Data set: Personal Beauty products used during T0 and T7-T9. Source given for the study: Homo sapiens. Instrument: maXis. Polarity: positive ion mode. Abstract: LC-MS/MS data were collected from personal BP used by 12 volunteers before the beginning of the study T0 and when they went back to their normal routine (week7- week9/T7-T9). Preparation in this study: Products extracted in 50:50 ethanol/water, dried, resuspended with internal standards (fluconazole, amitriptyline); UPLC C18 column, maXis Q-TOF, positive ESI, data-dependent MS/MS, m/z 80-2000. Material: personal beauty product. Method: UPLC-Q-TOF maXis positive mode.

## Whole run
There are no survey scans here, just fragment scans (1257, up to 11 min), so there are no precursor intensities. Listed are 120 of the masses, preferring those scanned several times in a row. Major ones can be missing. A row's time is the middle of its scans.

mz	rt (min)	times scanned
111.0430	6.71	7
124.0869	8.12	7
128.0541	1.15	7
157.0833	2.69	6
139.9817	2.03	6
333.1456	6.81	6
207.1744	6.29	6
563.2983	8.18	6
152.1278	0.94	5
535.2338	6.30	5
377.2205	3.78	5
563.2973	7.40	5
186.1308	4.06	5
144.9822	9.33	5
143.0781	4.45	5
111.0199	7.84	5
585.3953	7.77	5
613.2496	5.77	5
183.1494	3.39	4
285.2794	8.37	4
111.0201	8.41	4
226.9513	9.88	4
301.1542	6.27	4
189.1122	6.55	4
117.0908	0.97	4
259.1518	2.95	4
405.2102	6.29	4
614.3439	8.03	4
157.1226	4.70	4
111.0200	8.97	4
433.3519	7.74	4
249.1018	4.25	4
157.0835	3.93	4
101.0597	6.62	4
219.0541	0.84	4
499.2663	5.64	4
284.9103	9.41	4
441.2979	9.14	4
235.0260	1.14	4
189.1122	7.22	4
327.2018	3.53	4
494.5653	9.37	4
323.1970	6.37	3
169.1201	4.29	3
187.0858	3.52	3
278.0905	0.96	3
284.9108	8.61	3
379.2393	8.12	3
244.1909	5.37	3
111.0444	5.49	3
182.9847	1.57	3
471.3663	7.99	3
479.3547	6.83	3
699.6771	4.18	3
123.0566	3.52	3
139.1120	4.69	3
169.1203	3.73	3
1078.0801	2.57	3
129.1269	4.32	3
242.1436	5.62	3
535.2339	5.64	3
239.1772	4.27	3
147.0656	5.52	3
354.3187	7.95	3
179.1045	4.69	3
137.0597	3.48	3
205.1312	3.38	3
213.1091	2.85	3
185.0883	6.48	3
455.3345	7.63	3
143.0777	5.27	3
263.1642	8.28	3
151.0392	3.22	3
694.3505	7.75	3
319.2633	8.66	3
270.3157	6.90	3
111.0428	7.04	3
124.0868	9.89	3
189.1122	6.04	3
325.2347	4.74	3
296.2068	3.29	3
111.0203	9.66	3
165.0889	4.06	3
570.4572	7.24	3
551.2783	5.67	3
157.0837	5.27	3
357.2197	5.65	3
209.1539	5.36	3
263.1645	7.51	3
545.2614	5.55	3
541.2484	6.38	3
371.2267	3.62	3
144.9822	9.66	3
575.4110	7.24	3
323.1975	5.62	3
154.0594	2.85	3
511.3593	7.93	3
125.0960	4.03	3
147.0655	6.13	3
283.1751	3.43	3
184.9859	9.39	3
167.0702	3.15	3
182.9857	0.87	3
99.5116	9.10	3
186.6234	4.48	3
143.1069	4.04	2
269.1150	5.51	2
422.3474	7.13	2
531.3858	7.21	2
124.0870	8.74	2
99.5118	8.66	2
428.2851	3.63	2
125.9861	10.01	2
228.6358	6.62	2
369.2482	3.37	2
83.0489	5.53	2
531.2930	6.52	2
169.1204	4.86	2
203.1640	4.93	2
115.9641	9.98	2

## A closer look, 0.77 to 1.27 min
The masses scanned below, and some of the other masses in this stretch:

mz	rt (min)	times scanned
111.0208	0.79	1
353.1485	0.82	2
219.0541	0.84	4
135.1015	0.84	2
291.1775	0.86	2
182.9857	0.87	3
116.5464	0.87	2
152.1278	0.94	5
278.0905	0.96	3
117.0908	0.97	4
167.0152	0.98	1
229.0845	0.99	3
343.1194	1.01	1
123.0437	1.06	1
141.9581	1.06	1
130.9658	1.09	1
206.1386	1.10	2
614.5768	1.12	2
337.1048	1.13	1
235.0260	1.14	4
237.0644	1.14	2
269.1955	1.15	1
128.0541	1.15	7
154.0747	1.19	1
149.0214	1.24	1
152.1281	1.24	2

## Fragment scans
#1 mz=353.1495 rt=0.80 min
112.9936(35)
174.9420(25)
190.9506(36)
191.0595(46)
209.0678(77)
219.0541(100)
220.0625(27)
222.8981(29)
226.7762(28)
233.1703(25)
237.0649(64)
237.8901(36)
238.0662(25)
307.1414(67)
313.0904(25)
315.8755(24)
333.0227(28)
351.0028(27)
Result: Likely formula C20H20N2O4 ([M+H]+, ion C20H21N2O4+).

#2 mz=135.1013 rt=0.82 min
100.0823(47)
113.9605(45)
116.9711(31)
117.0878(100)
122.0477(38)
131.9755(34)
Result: The ion is C6H15O3+. A better scan would help confirm this.

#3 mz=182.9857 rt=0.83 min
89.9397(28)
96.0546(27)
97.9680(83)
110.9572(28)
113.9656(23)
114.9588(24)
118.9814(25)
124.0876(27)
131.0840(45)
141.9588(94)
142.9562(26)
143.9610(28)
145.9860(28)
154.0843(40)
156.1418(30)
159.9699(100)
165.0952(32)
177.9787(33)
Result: Reads as inorganic or metal-containing ion. A better scan would help confirm this. (p = 0.78)

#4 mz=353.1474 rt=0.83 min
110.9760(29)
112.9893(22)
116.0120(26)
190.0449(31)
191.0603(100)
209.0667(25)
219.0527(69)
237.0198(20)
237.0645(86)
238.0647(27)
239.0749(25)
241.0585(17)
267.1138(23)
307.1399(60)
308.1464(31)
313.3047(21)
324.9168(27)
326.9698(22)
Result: Tentative composition C20H21N2O4+. A better scan would help confirm this. (p = 0.68).
Assigned peaks: 191.0603: C13H7N2+; 237.0645: C14H9N2O2+; 241.0585: C13H9N2O3+; 267.1138: C16H15N2O2+

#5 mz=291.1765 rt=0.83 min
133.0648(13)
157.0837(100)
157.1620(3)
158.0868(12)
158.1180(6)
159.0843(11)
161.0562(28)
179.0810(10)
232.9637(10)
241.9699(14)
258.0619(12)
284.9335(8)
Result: Tentative composition C12H28NaO6+. Another ion of the same compound would help confirm this. (p = 0.86).
Assigned peaks: 157.0837: C6H14NaO3+

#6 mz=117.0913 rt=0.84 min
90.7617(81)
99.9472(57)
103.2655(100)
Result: Tentative composition C6H13O2+. A better scan would help confirm this. Some main peaks are unassigned, so the spectrum may be mixed.

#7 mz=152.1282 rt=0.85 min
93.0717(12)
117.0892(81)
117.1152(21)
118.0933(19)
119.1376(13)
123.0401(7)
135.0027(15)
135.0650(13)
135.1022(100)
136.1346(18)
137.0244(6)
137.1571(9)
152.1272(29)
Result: The ion is C6H18NO3+. A better scan would help confirm this.

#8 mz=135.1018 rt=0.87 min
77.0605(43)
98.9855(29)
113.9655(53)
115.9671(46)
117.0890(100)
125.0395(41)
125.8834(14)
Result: Tentative composition C6H15O3+.

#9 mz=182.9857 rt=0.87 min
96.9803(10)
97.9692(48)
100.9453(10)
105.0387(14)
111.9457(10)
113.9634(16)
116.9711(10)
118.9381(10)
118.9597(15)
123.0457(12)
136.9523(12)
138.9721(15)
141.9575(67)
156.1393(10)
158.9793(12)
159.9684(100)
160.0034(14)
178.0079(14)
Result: Reads as inorganic or metal-containing ion. A better scan would help confirm this. (p = 0.78)

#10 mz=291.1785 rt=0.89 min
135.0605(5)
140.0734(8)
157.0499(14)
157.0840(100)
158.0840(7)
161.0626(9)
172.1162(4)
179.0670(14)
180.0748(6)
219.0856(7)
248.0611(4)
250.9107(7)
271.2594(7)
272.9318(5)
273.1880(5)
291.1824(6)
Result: Tentative composition C12H28NaO6+. Another ion of the same compound would help confirm this. (p = 0.84).
Assigned peaks: 157.0840: C6H14NaO3+; 219.0856: C7H16NaO6+

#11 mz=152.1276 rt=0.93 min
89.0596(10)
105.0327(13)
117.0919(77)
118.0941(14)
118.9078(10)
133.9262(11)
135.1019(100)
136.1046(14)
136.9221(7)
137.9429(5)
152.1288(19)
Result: Likely formula C6H14O3 ([M+NH4]+, ion C6H18NO3+). (p = 0.79). Likely class: Organooxygen compounds.
Assigned peaks: 89.0596: C4H9O2+; 117.0919: C6H13O2+; 135.1019: C6H15O3+; 152.1288: C6H18NO3+ (precursor)
Chance of each structure for C6H14O3 [M+NH4]+: 1,1'-oxydi-2-propanol, CC(O)COCC(C)O 0.17; poly(propylene glycol) macromolecule, CC(O)COC(C)CO 0.12; 3-(3-hydroxypropoxy)propan-1-ol, OCCCOCCCO 0.07; not listed 0.64

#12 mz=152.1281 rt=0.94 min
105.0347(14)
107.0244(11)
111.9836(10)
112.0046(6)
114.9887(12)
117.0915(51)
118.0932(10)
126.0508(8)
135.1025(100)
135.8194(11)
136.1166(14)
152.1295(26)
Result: Likely formula C6H14O3 ([M+NH4]+, ion C6H18NO3+). A better scan would help confirm this. (p = 0.76).
Assigned peaks: 117.0915: C6H13O2+; 135.1025: C6H15O3+; 152.1295: C6H18NO3+ (precursor)
Chance of each structure for C6H14O3 [M+NH4]+: 1,1'-oxydi-2-propanol, CC(O)COCC(C)O 0.12; poly(propylene glycol) macromolecule, CC(O)COC(C)CO 0.09; 3-(3-hydroxypropoxy)propan-1-ol, OCCCOCCCO 0.05; not listed 0.74

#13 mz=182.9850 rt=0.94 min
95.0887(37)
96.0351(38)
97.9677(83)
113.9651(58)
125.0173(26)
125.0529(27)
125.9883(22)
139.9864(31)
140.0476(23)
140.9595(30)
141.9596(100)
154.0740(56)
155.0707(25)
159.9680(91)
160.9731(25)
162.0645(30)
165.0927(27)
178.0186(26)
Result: Reads as inorganic or metal-containing ion. A better scan would help confirm this. (p = 0.78)

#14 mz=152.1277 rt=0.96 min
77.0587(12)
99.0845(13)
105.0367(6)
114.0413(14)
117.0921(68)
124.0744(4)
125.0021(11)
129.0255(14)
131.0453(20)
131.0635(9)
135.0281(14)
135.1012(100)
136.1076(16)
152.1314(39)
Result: Likely formula C6H14O3 ([M+NH4]+, ion C6H18NO3+). (p = 0.77).
Assigned peaks: 77.0587: C3H9O2+; 117.0921: C6H13O2+; 135.1012: C6H15O3+
Chance of each structure for C6H14O3 [M+NH4]+: 1,1'-oxydi-2-propanol, CC(O)COCC(C)O 0.17; poly(propylene glycol) macromolecule, CC(O)COC(C)CO 0.12; 3-(3-hydroxypropoxy)propan-1-ol, OCCCOCCCO 0.07; not listed 0.64

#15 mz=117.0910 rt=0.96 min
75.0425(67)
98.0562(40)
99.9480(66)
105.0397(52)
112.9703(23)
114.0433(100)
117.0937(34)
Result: Likely formula C6H12O2 ([M+H]+, ion C6H13O2+). Some main peaks are unassigned, so the spectrum may be mixed.

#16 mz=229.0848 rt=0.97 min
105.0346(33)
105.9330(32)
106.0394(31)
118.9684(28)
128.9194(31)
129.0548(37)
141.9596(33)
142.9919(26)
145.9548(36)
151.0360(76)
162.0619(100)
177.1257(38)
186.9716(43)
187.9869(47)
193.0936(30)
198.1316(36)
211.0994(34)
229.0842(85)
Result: The ion is C14H13O3+. A better scan would help confirm this. Some main peaks are unassigned, so the spectrum may be mixed.

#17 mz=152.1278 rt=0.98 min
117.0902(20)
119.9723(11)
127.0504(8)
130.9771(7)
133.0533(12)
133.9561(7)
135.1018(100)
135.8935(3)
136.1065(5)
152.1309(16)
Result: Tentative composition C6H18NO3+. (p = 0.75).
Assigned peaks: 117.0902: C6H13O2+; 135.1018: C6H15O3+

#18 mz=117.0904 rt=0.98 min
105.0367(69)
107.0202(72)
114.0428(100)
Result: Tentative composition C6H13O2+. Some main peaks are unassigned, so the spectrum may be mixed.

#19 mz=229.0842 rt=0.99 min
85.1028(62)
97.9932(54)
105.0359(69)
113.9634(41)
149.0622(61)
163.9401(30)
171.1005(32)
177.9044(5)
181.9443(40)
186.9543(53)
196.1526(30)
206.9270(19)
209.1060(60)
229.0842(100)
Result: The ion is C14H13O3+. A better scan would help confirm this. Some main peaks are unassigned, so the spectrum may be mixed.

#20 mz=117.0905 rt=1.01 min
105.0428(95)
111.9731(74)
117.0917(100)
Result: Tentative composition C6H13O2+. A better scan would help confirm this. Some main peaks are unassigned, so the spectrum may be mixed.

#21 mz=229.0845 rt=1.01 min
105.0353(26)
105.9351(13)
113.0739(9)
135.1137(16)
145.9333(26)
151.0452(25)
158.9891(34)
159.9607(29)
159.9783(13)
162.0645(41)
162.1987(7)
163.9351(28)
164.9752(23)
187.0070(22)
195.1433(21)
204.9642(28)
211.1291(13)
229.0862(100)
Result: Tentative composition C14H13O3+. A better scan would help confirm this. Some main peaks are unassigned, so the spectrum may be mixed.

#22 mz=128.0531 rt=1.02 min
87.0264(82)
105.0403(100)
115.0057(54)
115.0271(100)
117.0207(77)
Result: Tentative composition C6H10NS+. Some main peaks are unassigned, so the spectrum may be mixed.

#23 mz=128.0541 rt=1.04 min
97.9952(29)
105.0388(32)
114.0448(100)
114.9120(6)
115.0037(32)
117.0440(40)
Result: Tentative composition C6H10NS+. A better scan would help confirm this. Some main peaks are unassigned, so the spectrum may be mixed.

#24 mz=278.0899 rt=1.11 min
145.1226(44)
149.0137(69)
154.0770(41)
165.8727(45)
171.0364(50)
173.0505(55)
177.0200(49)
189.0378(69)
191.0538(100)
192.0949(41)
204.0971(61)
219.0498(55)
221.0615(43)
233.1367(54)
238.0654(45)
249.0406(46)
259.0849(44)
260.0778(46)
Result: Neutral losses: H2O to 260.0778. Ranked ion formulas (unconfirmed): C9H17N3O5P+, score 0.12. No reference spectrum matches.

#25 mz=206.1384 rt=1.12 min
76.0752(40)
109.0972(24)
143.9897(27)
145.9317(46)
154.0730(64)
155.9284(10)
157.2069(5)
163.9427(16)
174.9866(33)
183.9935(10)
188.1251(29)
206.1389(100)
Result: Tentative composition C9H20NO4+. Some main peaks are unassigned, so the spectrum may be mixed.

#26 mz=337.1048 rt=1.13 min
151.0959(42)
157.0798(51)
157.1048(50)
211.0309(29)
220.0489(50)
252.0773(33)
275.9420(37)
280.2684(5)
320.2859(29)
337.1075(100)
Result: The ion is C18H18NaO5+. Another ion of the same compound would help confirm this.

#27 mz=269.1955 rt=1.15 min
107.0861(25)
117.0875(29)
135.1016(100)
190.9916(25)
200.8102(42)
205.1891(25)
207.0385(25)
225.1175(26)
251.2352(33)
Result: Possibly a dimer of the ion at 135.1016. Fragments with one fitting formula: 135.1016 C6H15O3+, 107.0861 C8H11+. No confident formula. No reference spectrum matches.

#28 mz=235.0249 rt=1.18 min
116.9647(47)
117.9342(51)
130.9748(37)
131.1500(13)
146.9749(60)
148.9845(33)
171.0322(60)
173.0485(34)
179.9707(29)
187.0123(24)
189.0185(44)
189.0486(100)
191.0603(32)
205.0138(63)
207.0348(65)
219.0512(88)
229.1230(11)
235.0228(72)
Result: Neutral losses: CH2O to 205.0138, CH2O2 to 189.0185. No confident formula. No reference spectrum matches.

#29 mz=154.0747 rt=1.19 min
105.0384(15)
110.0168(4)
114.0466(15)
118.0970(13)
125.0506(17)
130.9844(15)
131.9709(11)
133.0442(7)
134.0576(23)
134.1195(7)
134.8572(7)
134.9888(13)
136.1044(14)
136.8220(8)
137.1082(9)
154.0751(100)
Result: Neutral losses: HCl to 118.0970. Fragments with one fitting formula: 118.0970 C4H12N3O+. No confident formula. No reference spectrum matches.

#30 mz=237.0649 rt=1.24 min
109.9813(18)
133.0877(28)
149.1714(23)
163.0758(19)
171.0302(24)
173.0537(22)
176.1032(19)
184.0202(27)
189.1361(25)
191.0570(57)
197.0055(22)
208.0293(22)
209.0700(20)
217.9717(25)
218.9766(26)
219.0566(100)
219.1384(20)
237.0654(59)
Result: Tentative composition C14H9N2O2+. Possibly formed in the source. Some main peaks are unassigned, so the spectrum may be mixed.

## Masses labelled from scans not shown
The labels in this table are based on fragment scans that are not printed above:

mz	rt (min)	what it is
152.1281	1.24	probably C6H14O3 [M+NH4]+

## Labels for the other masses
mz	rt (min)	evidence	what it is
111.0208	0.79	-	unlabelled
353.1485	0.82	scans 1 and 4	probably C20H20N2O4 [M+H]+
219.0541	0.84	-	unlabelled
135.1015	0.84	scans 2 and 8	probably C6H15O3+
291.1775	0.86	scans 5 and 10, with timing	probably [2M+Na]+ of the molecule that gives 152.1278 (C6H14O3)
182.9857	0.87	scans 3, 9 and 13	probably an inorganic or metal-containing ion
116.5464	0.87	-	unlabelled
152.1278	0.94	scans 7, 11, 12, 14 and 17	probably C6H14O3 [M+NH4]+
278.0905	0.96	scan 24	unlabelled
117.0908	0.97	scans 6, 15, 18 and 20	probably C6H12O2 [M+H]+ (the spectrum may be mixed)
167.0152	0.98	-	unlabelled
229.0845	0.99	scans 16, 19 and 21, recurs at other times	probably C14H13O3+ (the spectrum may be mixed) (perhaps background, or a peak's tail)
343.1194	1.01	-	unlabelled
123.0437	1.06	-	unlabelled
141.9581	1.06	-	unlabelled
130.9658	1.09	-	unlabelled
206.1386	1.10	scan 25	tentatively C9H20NO4+ (the spectrum may be mixed)
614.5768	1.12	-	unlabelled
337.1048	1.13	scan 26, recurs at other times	probably C18H18NaO5+ (perhaps background, or a peak's tail)
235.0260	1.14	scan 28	unlabelled
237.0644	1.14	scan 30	tentatively C14H9N2O2+ (the spectrum may be mixed)
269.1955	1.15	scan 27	unlabelled
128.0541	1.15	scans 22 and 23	tentatively C6H10NS+ (the spectrum may be mixed)
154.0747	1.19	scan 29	unlabelled
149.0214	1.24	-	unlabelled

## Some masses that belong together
- At 0.94 min, 2 masses probably come from one molecule, C6H14O3: 152.1278 [M+NH4]+ and 291.1775 [2M+Na]+.